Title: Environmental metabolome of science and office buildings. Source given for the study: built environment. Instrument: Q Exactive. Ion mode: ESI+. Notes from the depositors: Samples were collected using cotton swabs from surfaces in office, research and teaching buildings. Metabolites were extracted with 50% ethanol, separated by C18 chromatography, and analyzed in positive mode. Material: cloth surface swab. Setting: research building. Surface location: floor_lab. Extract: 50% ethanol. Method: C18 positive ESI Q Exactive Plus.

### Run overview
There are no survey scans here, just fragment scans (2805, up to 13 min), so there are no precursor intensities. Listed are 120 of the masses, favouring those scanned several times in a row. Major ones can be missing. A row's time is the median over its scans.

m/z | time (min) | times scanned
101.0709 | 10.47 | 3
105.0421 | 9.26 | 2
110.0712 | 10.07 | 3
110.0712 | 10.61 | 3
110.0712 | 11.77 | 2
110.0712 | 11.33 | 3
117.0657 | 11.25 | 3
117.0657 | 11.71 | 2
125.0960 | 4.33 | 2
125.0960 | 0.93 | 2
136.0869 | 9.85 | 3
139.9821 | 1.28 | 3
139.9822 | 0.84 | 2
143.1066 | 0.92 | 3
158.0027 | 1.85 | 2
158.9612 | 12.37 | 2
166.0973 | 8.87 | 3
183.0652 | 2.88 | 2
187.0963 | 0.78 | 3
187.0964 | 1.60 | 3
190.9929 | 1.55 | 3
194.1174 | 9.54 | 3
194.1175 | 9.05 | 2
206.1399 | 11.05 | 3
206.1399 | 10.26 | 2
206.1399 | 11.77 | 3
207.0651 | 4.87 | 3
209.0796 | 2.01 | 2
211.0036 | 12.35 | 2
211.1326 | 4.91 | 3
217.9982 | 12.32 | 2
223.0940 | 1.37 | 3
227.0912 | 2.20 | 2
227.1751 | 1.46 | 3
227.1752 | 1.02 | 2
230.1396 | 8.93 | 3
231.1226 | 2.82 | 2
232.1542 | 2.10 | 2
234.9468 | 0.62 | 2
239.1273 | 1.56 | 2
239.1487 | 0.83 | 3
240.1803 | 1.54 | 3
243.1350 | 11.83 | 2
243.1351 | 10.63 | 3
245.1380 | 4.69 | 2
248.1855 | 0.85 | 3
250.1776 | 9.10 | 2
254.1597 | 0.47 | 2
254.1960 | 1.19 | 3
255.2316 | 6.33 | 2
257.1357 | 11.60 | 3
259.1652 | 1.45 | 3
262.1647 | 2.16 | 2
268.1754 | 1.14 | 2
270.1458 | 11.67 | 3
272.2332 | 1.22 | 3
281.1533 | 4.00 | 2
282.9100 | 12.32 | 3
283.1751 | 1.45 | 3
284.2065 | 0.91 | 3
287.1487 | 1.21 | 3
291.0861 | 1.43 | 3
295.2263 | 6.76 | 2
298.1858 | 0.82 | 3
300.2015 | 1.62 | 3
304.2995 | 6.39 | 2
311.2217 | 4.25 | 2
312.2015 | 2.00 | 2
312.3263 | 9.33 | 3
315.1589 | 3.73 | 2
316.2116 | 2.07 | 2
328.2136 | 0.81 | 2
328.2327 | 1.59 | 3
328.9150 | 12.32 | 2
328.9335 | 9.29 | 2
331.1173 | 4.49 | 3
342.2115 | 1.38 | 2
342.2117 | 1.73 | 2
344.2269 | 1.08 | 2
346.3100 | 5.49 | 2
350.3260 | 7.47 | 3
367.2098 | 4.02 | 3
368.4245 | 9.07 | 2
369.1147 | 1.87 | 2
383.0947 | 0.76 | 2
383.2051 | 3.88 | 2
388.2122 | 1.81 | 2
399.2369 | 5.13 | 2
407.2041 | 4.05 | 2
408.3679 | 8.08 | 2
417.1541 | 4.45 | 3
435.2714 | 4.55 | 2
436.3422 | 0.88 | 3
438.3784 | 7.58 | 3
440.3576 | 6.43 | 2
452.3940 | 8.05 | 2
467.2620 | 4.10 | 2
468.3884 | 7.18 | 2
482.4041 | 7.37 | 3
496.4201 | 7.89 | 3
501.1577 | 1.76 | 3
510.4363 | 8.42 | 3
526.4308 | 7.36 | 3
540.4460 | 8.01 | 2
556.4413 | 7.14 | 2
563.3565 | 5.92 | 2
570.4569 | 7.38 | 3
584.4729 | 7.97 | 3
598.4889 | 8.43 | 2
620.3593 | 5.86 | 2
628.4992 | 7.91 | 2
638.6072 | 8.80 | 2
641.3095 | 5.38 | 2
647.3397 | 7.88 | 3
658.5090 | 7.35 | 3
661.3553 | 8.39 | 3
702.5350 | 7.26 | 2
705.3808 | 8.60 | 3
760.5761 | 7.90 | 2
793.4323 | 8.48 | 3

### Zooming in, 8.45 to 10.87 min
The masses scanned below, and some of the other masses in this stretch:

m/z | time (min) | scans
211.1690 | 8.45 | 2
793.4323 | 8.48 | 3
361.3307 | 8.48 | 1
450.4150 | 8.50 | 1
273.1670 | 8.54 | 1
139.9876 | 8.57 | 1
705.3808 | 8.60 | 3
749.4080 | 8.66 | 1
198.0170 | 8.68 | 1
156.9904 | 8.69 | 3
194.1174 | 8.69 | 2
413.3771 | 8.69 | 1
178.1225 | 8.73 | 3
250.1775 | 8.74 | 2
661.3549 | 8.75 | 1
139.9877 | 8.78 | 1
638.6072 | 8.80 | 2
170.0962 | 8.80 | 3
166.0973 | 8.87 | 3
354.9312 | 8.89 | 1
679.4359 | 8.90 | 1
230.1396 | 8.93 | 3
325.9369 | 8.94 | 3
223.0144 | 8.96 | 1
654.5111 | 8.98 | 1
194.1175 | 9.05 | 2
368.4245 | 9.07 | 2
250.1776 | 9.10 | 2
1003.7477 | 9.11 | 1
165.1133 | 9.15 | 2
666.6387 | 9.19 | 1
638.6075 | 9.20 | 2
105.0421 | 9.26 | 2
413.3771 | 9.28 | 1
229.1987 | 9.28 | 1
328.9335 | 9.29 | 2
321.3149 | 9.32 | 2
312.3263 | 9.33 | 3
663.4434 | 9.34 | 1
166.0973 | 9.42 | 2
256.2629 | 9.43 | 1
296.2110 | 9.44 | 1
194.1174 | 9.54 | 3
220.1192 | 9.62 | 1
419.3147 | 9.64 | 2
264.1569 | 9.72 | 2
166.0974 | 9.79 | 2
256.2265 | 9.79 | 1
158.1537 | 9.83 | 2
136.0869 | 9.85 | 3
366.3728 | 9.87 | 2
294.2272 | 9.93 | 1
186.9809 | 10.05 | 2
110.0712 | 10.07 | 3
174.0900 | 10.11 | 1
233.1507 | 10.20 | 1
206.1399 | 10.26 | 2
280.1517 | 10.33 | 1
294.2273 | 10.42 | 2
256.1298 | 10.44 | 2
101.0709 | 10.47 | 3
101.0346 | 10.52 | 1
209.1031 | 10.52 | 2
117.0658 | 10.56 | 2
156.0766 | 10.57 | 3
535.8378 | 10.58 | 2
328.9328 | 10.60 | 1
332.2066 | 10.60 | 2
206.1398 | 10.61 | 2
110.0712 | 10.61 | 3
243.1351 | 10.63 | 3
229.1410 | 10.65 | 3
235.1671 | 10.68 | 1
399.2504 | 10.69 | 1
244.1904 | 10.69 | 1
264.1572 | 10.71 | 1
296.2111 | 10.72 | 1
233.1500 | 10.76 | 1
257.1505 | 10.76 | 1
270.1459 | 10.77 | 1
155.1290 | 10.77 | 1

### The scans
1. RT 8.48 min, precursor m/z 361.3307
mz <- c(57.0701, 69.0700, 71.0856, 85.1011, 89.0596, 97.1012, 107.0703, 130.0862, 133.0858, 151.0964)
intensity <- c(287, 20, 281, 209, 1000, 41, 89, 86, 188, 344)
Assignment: The ion is C21H45O4+. Class: Organooxygen compounds.
Peak formulas, by exact mass: 57.0701: C4H9+; 71.0856: C5H11+; 85.1011: C6H13+; 97.1012: C7H13+; 107.0703: C4H11O3+; 151.0964: C6H15O4+

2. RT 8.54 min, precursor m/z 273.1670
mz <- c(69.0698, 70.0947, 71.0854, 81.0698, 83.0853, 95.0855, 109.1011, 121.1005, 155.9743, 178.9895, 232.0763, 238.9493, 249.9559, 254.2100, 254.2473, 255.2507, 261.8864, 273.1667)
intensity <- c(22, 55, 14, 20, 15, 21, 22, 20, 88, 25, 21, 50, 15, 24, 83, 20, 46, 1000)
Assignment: Small ions: 121.1005 C9H13+, 109.1011 C8H13+, 95.0855 C7H11+, 83.0853 C6H11+, 81.0698 C6H9+, 71.0854 C5H11+, 69.0698 C5H9+.

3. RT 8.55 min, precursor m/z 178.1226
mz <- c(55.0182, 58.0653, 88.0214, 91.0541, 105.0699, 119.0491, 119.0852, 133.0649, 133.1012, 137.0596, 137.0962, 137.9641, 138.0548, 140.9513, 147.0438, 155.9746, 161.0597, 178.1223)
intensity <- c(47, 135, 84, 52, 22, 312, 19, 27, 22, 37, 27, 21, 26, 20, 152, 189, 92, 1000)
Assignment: The ion is C11H16NO+.

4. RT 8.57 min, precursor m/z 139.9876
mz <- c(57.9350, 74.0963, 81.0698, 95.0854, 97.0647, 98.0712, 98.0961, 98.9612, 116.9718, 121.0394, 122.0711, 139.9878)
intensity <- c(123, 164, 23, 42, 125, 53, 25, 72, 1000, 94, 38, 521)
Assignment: Reads as inorganic or metal-containing ion. This scan alone may not settle the call.

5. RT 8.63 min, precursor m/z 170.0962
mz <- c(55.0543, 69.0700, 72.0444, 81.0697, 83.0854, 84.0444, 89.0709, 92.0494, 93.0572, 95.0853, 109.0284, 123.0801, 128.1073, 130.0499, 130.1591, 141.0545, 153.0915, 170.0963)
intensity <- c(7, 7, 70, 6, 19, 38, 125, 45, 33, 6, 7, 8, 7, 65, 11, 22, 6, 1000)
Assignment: The ion is C12H12N+.

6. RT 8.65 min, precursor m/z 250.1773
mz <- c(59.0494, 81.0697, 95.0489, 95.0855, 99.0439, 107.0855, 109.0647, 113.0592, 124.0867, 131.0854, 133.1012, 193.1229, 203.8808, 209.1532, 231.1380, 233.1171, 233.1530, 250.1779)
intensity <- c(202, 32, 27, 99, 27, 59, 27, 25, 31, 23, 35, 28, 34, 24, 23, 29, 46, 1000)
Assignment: Ion C13H25NNaO2+, likely [M+Na]+ of C13H25NO2; structure open. Another ion of the same compound would help confirm this.
Peak formulas, by exact mass: 59.0494: C3H7O+ loss of C10H18NNaO; 81.0697: C6H9+ loss of C7H16NNaO2; 95.0489: C6H7O+; 95.0855: C7H11+ loss of C6H14NNaO2; 99.0439: C5H7O2+ loss of C8H18NNa; 107.0855: C8H11+; 109.0647: C7H9O+; 113.0592: C6H9O2+ loss of C7H16NNa; 131.0854: C10H11+; 133.1012: C10H13+; 209.1532: C13H21O2+; 250.1779: precursor

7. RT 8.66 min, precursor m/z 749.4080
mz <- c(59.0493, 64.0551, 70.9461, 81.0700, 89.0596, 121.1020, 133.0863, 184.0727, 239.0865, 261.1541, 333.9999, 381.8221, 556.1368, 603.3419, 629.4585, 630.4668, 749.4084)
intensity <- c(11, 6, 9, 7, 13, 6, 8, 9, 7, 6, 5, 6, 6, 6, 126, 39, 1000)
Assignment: Small ions: 133.0863 C6H13O3+, 89.0596 C4H9O2+, 81.0700 C6H9+, 59.0493 C3H7O+.

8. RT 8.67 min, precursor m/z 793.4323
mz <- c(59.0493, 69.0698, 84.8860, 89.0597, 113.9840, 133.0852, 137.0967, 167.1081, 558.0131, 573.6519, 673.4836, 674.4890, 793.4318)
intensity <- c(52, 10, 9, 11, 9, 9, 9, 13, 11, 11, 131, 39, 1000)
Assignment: Small ions: 89.0597 C4H9O2+, 69.0698 C5H9+, 59.0493 C3H7O+.

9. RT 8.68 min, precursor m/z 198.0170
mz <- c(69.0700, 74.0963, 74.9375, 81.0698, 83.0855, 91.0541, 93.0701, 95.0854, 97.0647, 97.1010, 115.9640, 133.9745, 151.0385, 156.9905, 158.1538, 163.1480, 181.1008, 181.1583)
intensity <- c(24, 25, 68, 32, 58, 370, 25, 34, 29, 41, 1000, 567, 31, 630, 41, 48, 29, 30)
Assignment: No annotation.

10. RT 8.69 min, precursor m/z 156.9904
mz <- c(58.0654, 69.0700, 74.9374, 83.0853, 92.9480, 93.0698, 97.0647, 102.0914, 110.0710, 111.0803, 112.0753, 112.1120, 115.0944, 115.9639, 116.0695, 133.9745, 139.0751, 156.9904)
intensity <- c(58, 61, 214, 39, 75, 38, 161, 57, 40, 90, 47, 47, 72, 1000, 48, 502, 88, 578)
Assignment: Reads as inorganic or metal-containing ion. This scan alone may not settle the call.

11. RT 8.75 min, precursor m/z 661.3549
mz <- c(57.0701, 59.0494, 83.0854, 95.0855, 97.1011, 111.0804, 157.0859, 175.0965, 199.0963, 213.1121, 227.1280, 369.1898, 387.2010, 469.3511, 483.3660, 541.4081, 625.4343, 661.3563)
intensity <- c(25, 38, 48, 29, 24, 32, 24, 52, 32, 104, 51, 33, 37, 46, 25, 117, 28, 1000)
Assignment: Small ions: 157.0859 C8H13O3+, 111.0804 C7H11O+, 97.1011 C7H13+, 95.0855 C7H11+, 83.0854 C6H11+, 59.0494 C3H7O+, 57.0701 C4H9+.

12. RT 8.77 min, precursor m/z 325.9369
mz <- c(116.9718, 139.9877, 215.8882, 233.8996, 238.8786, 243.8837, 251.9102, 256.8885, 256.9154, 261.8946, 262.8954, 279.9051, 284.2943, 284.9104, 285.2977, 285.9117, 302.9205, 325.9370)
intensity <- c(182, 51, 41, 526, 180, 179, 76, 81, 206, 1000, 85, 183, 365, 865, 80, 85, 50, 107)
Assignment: Reads as inorganic or metal-containing ion.

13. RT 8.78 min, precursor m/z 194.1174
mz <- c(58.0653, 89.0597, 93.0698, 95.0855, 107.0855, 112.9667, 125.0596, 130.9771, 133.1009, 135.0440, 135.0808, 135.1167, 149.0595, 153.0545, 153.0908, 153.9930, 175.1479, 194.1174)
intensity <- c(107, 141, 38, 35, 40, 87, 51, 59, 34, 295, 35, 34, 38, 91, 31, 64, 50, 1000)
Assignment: Ion C11H16NO2+, likely [M+H]+ of C11H15NO2; structure open.
Peak formulas, by exact mass: 58.0653: C3H8N+ loss of C8H8O2; 93.0698: C7H9+ loss of C4H7NO2; 95.0855: C7H11+ loss of C4H5NO2; 107.0855: C8H11+ loss of C3H5NO2; 125.0596: C7H9O2+ loss of C4H7N; 133.1009: C10H13+ loss of CH3NO2; 135.0440: C8H7O2+ loss of C3H9N; 135.0808: C9H11O+ loss of C2H5NO; 135.1167: C10H15+ loss of CHNO2; 149.0595: C9H9O2+ loss of C2H7N; 153.0908: C9H13O2+ loss of C2H3N; 194.1174: precursor

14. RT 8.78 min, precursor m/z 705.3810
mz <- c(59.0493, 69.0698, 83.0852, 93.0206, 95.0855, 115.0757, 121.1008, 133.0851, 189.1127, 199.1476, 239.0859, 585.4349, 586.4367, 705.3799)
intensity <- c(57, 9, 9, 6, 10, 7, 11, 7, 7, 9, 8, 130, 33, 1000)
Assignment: Small ions: 121.1008 C9H13+, 115.0757 C6H11O2+, 95.0855 C7H11+, 83.0852 C6H11+, 69.0698 C5H9+, 59.0493 C3H7O+.

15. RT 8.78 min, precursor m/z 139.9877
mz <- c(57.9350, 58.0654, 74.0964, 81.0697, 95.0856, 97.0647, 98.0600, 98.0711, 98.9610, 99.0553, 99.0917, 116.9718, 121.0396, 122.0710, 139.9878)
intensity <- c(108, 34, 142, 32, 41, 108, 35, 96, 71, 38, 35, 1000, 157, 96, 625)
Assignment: Reads as inorganic or metal-containing ion. This scan alone may not settle the call.

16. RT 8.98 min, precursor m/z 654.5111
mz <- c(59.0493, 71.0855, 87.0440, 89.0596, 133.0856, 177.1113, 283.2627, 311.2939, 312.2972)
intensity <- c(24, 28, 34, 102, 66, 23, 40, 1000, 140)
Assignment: [M+NH4]+ of C34H68O10; probably CCCCCCCCCCCCCCCCCC(=O)OCCOCCOCCOCCOCCOCCOCCOCCO or a near isomer. Class: Fatty Acyls.
Peak formulas, by exact mass: 283.2627: C18H35O2+; 311.2939: C20H39O2+

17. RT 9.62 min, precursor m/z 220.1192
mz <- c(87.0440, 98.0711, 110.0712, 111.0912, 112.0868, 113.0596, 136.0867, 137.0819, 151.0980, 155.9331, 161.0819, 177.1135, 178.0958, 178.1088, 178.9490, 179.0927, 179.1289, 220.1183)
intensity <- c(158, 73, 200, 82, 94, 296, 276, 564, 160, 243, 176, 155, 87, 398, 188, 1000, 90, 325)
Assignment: Best ion formula, uncertain: C10H14N5O+.
Peak formulas, by exact mass: 98.0711: C4H8N3+ loss of C6H6N2O; 110.0712: C5H8N3+ loss of C5H6N2O; 111.0912: C6H11N2+ loss of C4H3N3O; 112.0868: C5H10N3+ loss of C5H4N2O; 136.0867: C7H10N3+ loss of C3H4N2O; 137.0819: C6H9N4+ loss of C4H5NO; 151.0980: C7H11N4+ loss of C3H3NO; 161.0819: C8H9N4+ loss of C2H5NO; 178.1088: C8H12N5+ loss of C2H2O; 179.0927: C8H11N4O+ loss of C2H3N; 220.1183: precursor

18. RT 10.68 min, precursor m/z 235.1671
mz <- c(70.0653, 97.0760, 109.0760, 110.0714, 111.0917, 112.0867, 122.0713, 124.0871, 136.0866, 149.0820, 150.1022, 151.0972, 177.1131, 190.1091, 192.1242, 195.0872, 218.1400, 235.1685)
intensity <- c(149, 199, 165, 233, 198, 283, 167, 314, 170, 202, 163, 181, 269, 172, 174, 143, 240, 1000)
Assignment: Precursor loses NH3 to 218.1400, C2H7N to 190.1091. Small ions: 150.1022 C8H12N3+, 149.0820 C7H9N4+, 136.0866 C7H10N3+, 124.0871 C6H10N3+, 122.0713 C6H8N3+, 112.0867 C5H10N3+, 110.0714 C5H8N3+, 70.0653 C4H8N+. Candidate ion formulas, none certain: C11H19N6+ 0.49.

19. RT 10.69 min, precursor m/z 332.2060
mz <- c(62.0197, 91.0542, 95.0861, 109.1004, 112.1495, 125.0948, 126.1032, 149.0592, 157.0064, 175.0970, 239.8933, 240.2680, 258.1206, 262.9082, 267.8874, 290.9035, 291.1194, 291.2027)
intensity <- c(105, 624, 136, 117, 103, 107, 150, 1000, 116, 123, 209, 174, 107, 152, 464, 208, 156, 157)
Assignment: Best ion formula, uncertain: C16H30NO6+. The call may need more than this one scan.
Peak formulas, by exact mass: 91.0542: C7H7+; 95.0861: C7H11+; 109.1004: C8H13+; 149.0592: C9H9O2+; 175.0970: C8H15O4+ loss of C8H15NO2

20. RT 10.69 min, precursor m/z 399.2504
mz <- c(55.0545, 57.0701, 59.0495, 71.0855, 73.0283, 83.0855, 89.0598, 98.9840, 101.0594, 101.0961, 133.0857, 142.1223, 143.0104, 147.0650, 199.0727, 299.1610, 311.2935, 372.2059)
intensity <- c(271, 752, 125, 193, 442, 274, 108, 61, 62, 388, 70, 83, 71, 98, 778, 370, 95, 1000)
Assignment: Tri(butoxyethyl)phosphate, CCCCOCCOP(=O)(OCCOCCCC)OCCOCCCC; C18H39O7P, [M+H]+. No standard was run. Class: Organic phosphoric acids and derivatives.
Peak formulas, by exact mass: 55.0545: C4H7+; 57.0701: C4H9+ (*CCCC); 59.0495: C3H7O+; 71.0855: C5H11+; 73.0283: C3H5O2+; 83.0855: C6H11+; 89.0598: C4H9O2+; 98.9840: H4O4P+; 101.0594: C5H9O2+; 101.0961: C6H13O+ (*CCOCCCC); 133.0857: C6H13O3+; 143.0104: C2H8O5P+; 147.0650: C6H11O4+; 199.0727: C6H16O5P+; 299.1610: C12H28O6P+ (*OP(=O)(OCCOCCCC)OCCOCCCC)
Possible structures for C18H39O7P [M+H]+ (probability): Tri(butoxyethyl)phosphate, CCCCOCCOP(=O)(OCCOCCCC)OCCOCCCC, p=94%; not listed, p=6%

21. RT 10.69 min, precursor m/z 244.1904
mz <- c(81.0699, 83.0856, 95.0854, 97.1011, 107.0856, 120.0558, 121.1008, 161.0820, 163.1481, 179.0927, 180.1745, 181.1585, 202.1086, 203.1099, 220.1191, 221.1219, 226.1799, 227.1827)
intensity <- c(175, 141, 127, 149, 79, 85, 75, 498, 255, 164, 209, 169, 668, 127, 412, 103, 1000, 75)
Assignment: Ion C13H26NO3+, likely [M+H]+ of C13H25NO3; structure open.
Peak formulas, by exact mass: 81.0699: C6H9+ loss of C7H17NO3; 83.0856: C6H11+ loss of C7H15NO3; 95.0854: C7H11+ loss of C6H15NO3; 97.1011: C7H13+ loss of C6H13NO3; 107.0856: C8H11+; 121.1008: C9H13+; 163.1481: C12H19+; 180.1745: C12H22N+ loss of CH2O2 + H2O; 181.1585: C12H21O+ loss of CH5NO2; 226.1799: C13H24NO2+ loss of H2O
Possible structures for C13H25NO3 [M+H]+ (probability): 13-amino-13-oxotridecanoic acid, NC(=O)CCCCCCCCCCCC(=O)O (in silico), p=13%; 12-formamidododecanoic acid, O=CNCCCCCCCCCCCC(=O)O, p=3%; not listed, p=84%

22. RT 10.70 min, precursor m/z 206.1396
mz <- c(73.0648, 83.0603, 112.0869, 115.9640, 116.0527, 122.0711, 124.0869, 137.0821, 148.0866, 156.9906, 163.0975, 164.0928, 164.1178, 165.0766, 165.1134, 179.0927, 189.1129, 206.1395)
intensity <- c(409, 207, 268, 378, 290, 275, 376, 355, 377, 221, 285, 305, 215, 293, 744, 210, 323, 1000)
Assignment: Best ion formula, uncertain: C10H16N5+. This scan alone may not settle the call.
Peak formulas, by exact mass: 83.0603: C4H7N2+ loss of C6H9N3; 112.0869: C5H10N3+ loss of C5H6N2; 122.0711: C6H8N3+ loss of C4H8N2; 124.0869: C6H10N3+ loss of C4H6N2; 137.0821: C6H9N4+ loss of C4H7N; 148.0866: C8H10N3+ loss of C2H6N2; 163.0975: C8H11N4+ loss of C2H5N; 164.0928: C7H10N5+ loss of C3H6; 164.1178: C9H14N3+ loss of CH2N2; 165.1134: C8H13N4+ loss of C2H3N; 189.1129: C10H13N4+ loss of NH3; 206.1395: precursor

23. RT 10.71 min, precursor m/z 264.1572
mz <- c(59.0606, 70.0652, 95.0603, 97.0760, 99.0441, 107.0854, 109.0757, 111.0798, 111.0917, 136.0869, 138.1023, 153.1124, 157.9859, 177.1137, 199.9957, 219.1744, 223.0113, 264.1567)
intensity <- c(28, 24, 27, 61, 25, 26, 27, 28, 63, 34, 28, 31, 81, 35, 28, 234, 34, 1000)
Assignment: Small ions: 111.0917 C6H11N2+, 107.0854 C8H11+, 99.0441 C5H7O2+, 97.0760 C5H9N2+, 70.0652 C4H8N+, 59.0606 C2H7N2+.

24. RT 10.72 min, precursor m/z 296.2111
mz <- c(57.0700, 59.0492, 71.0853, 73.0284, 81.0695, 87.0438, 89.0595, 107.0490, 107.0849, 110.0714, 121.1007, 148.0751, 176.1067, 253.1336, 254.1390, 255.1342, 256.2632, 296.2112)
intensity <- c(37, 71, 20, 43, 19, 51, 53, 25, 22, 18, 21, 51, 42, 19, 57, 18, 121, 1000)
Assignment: Small ions: 121.1007 C9H13+, 110.0714 C5H8N3+, 107.0849 C8H11+, 89.0595 C4H9O2+, 87.0438 C4H7O2+, 81.0695 C6H9+, 73.0284 C3H5O2+, 71.0853 C5H11+, 59.0492 C3H7O+, 57.0700 C4H9+.

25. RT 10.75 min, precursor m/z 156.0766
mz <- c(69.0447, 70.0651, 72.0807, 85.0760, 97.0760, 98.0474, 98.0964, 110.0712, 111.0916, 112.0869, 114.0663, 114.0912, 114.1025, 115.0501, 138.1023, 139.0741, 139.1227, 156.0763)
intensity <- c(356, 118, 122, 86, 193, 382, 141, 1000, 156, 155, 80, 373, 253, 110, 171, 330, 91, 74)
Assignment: Tentatively histidine, NC(Cc1c[nH]cn1)C(=O)O (C6H9N3O2, [M+H]+).
Peak formulas, by exact mass: 69.0447: C3H5N2+ loss of C3H5NO2; 70.0651: C4H8N+ loss of C2H2N2O2; 72.0807: C4H10N+ loss of C2N2O2; 85.0760: C4H9N2+ loss of C2HNO2; 97.0760: C5H9N2+ loss of CHNO2; 110.0712: C5H8N3+ loss of CH2O2; 112.0869: C5H10N3+ loss of CO2; 114.0663: C4H8N3O+ loss of C2H2O; 115.0501: C4H7N2O2+ loss of C2H3N; 139.0741: C6H9N3O+•; 156.0763: precursor
Possible structures for C6H9N3O2 [M+H]+ (probability): histidine, NC(Cc1c[nH]cn1)C(=O)O, p=57%; not listed, p=43%

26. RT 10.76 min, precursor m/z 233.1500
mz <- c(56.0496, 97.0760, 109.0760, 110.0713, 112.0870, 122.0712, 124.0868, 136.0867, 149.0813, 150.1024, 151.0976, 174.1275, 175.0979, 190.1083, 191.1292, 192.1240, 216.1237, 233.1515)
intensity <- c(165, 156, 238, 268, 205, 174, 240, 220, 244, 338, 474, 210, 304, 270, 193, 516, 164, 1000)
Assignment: Best ion formula, uncertain: C11H17N6+. Another ion of the same compound would help confirm this.
Peak formulas, by exact mass: 56.0496: C3H6N+ loss of C8H11N5; 97.0760: C5H9N2+ loss of C6H8N4; 109.0760: C6H9N2+ loss of C5H8N4; 110.0713: C5H8N3+ loss of C6H9N3; 112.0870: C5H10N3+ loss of C6H7N3; 122.0712: C6H8N3+ loss of C5H9N3; 124.0868: C6H10N3+ loss of C5H7N3; 136.0867: C7H10N3+ loss of C4H7N3; 149.0813: C7H9N4+ loss of C4H8N2; 150.1024: C8H12N3+ loss of C3H5N3; 151.0976: C7H11N4+ loss of C4H6N2; 175.0979: C9H11N4+ loss of C2H6N2; 190.1083: C9H12N5+ loss of C2H5N; 191.1292: C10H15N4+ loss of CH2N2; 192.1240: C9H14N5+ loss of C2H3N; 216.1237: C11H14N5+ loss of NH3; 233.1515: precursor

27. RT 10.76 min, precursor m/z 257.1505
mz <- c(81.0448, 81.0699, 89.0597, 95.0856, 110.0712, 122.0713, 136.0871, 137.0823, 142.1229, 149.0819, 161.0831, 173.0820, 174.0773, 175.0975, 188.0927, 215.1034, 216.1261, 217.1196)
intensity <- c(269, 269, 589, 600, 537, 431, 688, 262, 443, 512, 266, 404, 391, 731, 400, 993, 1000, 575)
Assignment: The ion is C13H17N6+. Another ion of the same compound would help confirm this.
Peak formulas, by exact mass: 81.0448: C4H5N2+ loss of C9H12N4; 81.0699: C6H9+ loss of C7H8N6; 95.0856: C7H11+ loss of C6H6N6; 110.0712: C5H8N3+ loss of C8H9N3; 122.0713: C6H8N3+ loss of C7H9N3; 136.0871: C7H10N3+ loss of C6H7N3; 137.0823: C6H9N4+ loss of C7H8N2; 149.0819: C7H9N4+ loss of C6H8N2; 173.0820: C9H9N4+ loss of C4H8N2; 174.0773: C8H8N5+ loss of C5H9N; 175.0975: C9H11N4+ loss of C4H6N2; 188.0927: C9H10N5+ loss of C4H7N; 215.1034: C10H11N6+ loss of C3H6; 217.1196: C10H13N6+ loss of C3H4

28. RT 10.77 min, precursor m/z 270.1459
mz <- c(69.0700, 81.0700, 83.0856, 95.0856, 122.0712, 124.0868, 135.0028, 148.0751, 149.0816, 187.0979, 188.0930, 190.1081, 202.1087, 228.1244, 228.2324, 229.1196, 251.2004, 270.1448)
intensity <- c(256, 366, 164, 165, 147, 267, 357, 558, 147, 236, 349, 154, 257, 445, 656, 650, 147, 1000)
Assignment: Small ions: 124.0868 C6H10N3+, 122.0712 C6H8N3+, 95.0856 C7H11+, 83.0856 C6H11+, 81.0700 C6H9+, 69.0700 C5H9+.

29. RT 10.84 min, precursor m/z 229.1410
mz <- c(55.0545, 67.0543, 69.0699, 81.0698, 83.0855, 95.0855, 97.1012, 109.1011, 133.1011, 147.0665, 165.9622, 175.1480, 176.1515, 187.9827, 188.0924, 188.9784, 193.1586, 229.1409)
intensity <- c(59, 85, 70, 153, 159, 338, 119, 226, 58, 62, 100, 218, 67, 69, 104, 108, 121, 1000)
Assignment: No annotation.

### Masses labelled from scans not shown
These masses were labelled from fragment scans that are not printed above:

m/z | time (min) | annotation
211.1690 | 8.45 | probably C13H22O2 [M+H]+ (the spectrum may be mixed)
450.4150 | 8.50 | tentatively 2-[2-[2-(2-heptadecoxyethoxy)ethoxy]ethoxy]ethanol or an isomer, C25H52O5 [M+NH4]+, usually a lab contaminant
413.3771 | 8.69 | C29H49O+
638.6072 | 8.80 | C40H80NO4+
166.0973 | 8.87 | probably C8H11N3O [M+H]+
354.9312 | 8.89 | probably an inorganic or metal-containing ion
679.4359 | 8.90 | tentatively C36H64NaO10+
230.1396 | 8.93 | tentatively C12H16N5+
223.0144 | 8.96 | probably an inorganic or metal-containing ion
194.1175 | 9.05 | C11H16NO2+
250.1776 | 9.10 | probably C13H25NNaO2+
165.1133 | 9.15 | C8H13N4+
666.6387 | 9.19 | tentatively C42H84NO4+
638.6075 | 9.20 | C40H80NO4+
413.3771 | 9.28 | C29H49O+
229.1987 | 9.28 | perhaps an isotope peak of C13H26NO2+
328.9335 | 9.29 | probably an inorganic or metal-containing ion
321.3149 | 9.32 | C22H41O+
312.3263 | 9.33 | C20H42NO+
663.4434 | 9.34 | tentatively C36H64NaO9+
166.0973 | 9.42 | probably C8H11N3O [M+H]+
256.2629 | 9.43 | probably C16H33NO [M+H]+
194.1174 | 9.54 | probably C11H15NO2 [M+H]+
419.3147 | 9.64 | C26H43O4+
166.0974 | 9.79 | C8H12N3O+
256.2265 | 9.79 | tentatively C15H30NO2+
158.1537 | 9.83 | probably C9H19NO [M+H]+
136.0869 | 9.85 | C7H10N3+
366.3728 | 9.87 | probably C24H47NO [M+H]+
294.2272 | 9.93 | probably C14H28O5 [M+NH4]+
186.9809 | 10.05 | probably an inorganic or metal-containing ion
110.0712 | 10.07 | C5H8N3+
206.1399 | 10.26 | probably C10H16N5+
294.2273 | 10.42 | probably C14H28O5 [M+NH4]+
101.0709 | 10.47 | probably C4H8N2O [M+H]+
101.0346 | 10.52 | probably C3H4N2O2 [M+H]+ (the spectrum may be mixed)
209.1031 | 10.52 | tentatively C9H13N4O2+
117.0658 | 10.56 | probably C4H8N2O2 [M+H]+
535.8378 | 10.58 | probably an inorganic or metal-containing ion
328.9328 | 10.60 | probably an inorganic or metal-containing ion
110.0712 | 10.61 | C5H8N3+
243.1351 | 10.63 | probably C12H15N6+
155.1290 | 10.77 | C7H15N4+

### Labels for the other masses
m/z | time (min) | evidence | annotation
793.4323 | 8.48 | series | likely a PEG-type polymer or detergent, in a series with steps of C2H4O
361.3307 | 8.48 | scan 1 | C21H45O4+, in a PEG-type series, so probably a contaminant
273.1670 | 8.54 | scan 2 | not assigned
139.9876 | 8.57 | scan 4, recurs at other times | probably an inorganic or metal-containing ion (perhaps background, or a peak's tail)
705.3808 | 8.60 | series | likely a PEG-type polymer or detergent, in a series with steps of C2H4O
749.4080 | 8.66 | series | likely a PEG-type polymer or detergent, in a series with steps of C2H4O
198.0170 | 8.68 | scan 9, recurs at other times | not assigned (perhaps background, or a peak's tail)
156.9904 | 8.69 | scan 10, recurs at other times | probably an inorganic or metal-containing ion (perhaps background, or a peak's tail)
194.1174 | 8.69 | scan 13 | probably C11H15NO2 [M+H]+
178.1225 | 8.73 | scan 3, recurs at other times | probably C11H16NO+ (perhaps background, or a peak's tail)
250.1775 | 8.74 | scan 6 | probably C13H25NO2 [M+Na]+
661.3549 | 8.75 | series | likely a PEG-type polymer or detergent, in a series with steps of C2H4O
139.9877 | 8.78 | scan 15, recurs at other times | probably an inorganic or metal-containing ion (perhaps background, or a peak's tail)
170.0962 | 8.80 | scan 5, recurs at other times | probably C12H12N+ (perhaps background, or a peak's tail)
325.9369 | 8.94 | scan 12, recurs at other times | probably an inorganic or metal-containing ion (perhaps background, or a peak's tail)
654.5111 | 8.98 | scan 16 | likely CCCCCCCCCCCCCCCCCC(=O)OCCOCCOCCOCCOCCOCCOCCOCCO or an isomer, C34H68O10 [M+NH4]+, usually a lab contaminant
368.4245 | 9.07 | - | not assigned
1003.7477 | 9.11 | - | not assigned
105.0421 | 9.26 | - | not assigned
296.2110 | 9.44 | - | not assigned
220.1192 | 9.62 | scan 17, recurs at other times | tentatively C10H14N5O+ (perhaps background, or a peak's tail)
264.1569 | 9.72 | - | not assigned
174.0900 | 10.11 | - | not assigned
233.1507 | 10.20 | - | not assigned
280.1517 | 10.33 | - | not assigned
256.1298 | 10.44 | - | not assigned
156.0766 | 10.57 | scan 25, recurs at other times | tentatively histidine, C6H9N3O2 [M+H]+ (perhaps background, or a peak's tail)
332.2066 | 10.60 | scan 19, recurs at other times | tentatively C16H30NO6+ (perhaps background, or a peak's tail)
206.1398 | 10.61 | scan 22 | tentatively C10H16N5+
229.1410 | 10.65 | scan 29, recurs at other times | not assigned (perhaps background, or a peak's tail)
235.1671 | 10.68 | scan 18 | not assigned
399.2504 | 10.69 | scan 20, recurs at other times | Tri(butoxyethyl)phosphate, C18H39O7P [M+H]+, usually a lab contaminant (perhaps background, or a peak's tail)
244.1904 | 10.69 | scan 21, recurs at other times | probably C13H25NO3 [M+H]+ (perhaps background, or a peak's tail)
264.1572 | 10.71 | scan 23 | not assigned
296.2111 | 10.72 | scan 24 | not assigned
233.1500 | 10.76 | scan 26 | tentatively C11H17N6+
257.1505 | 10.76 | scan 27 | probably C13H17N6+
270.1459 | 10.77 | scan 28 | not assigned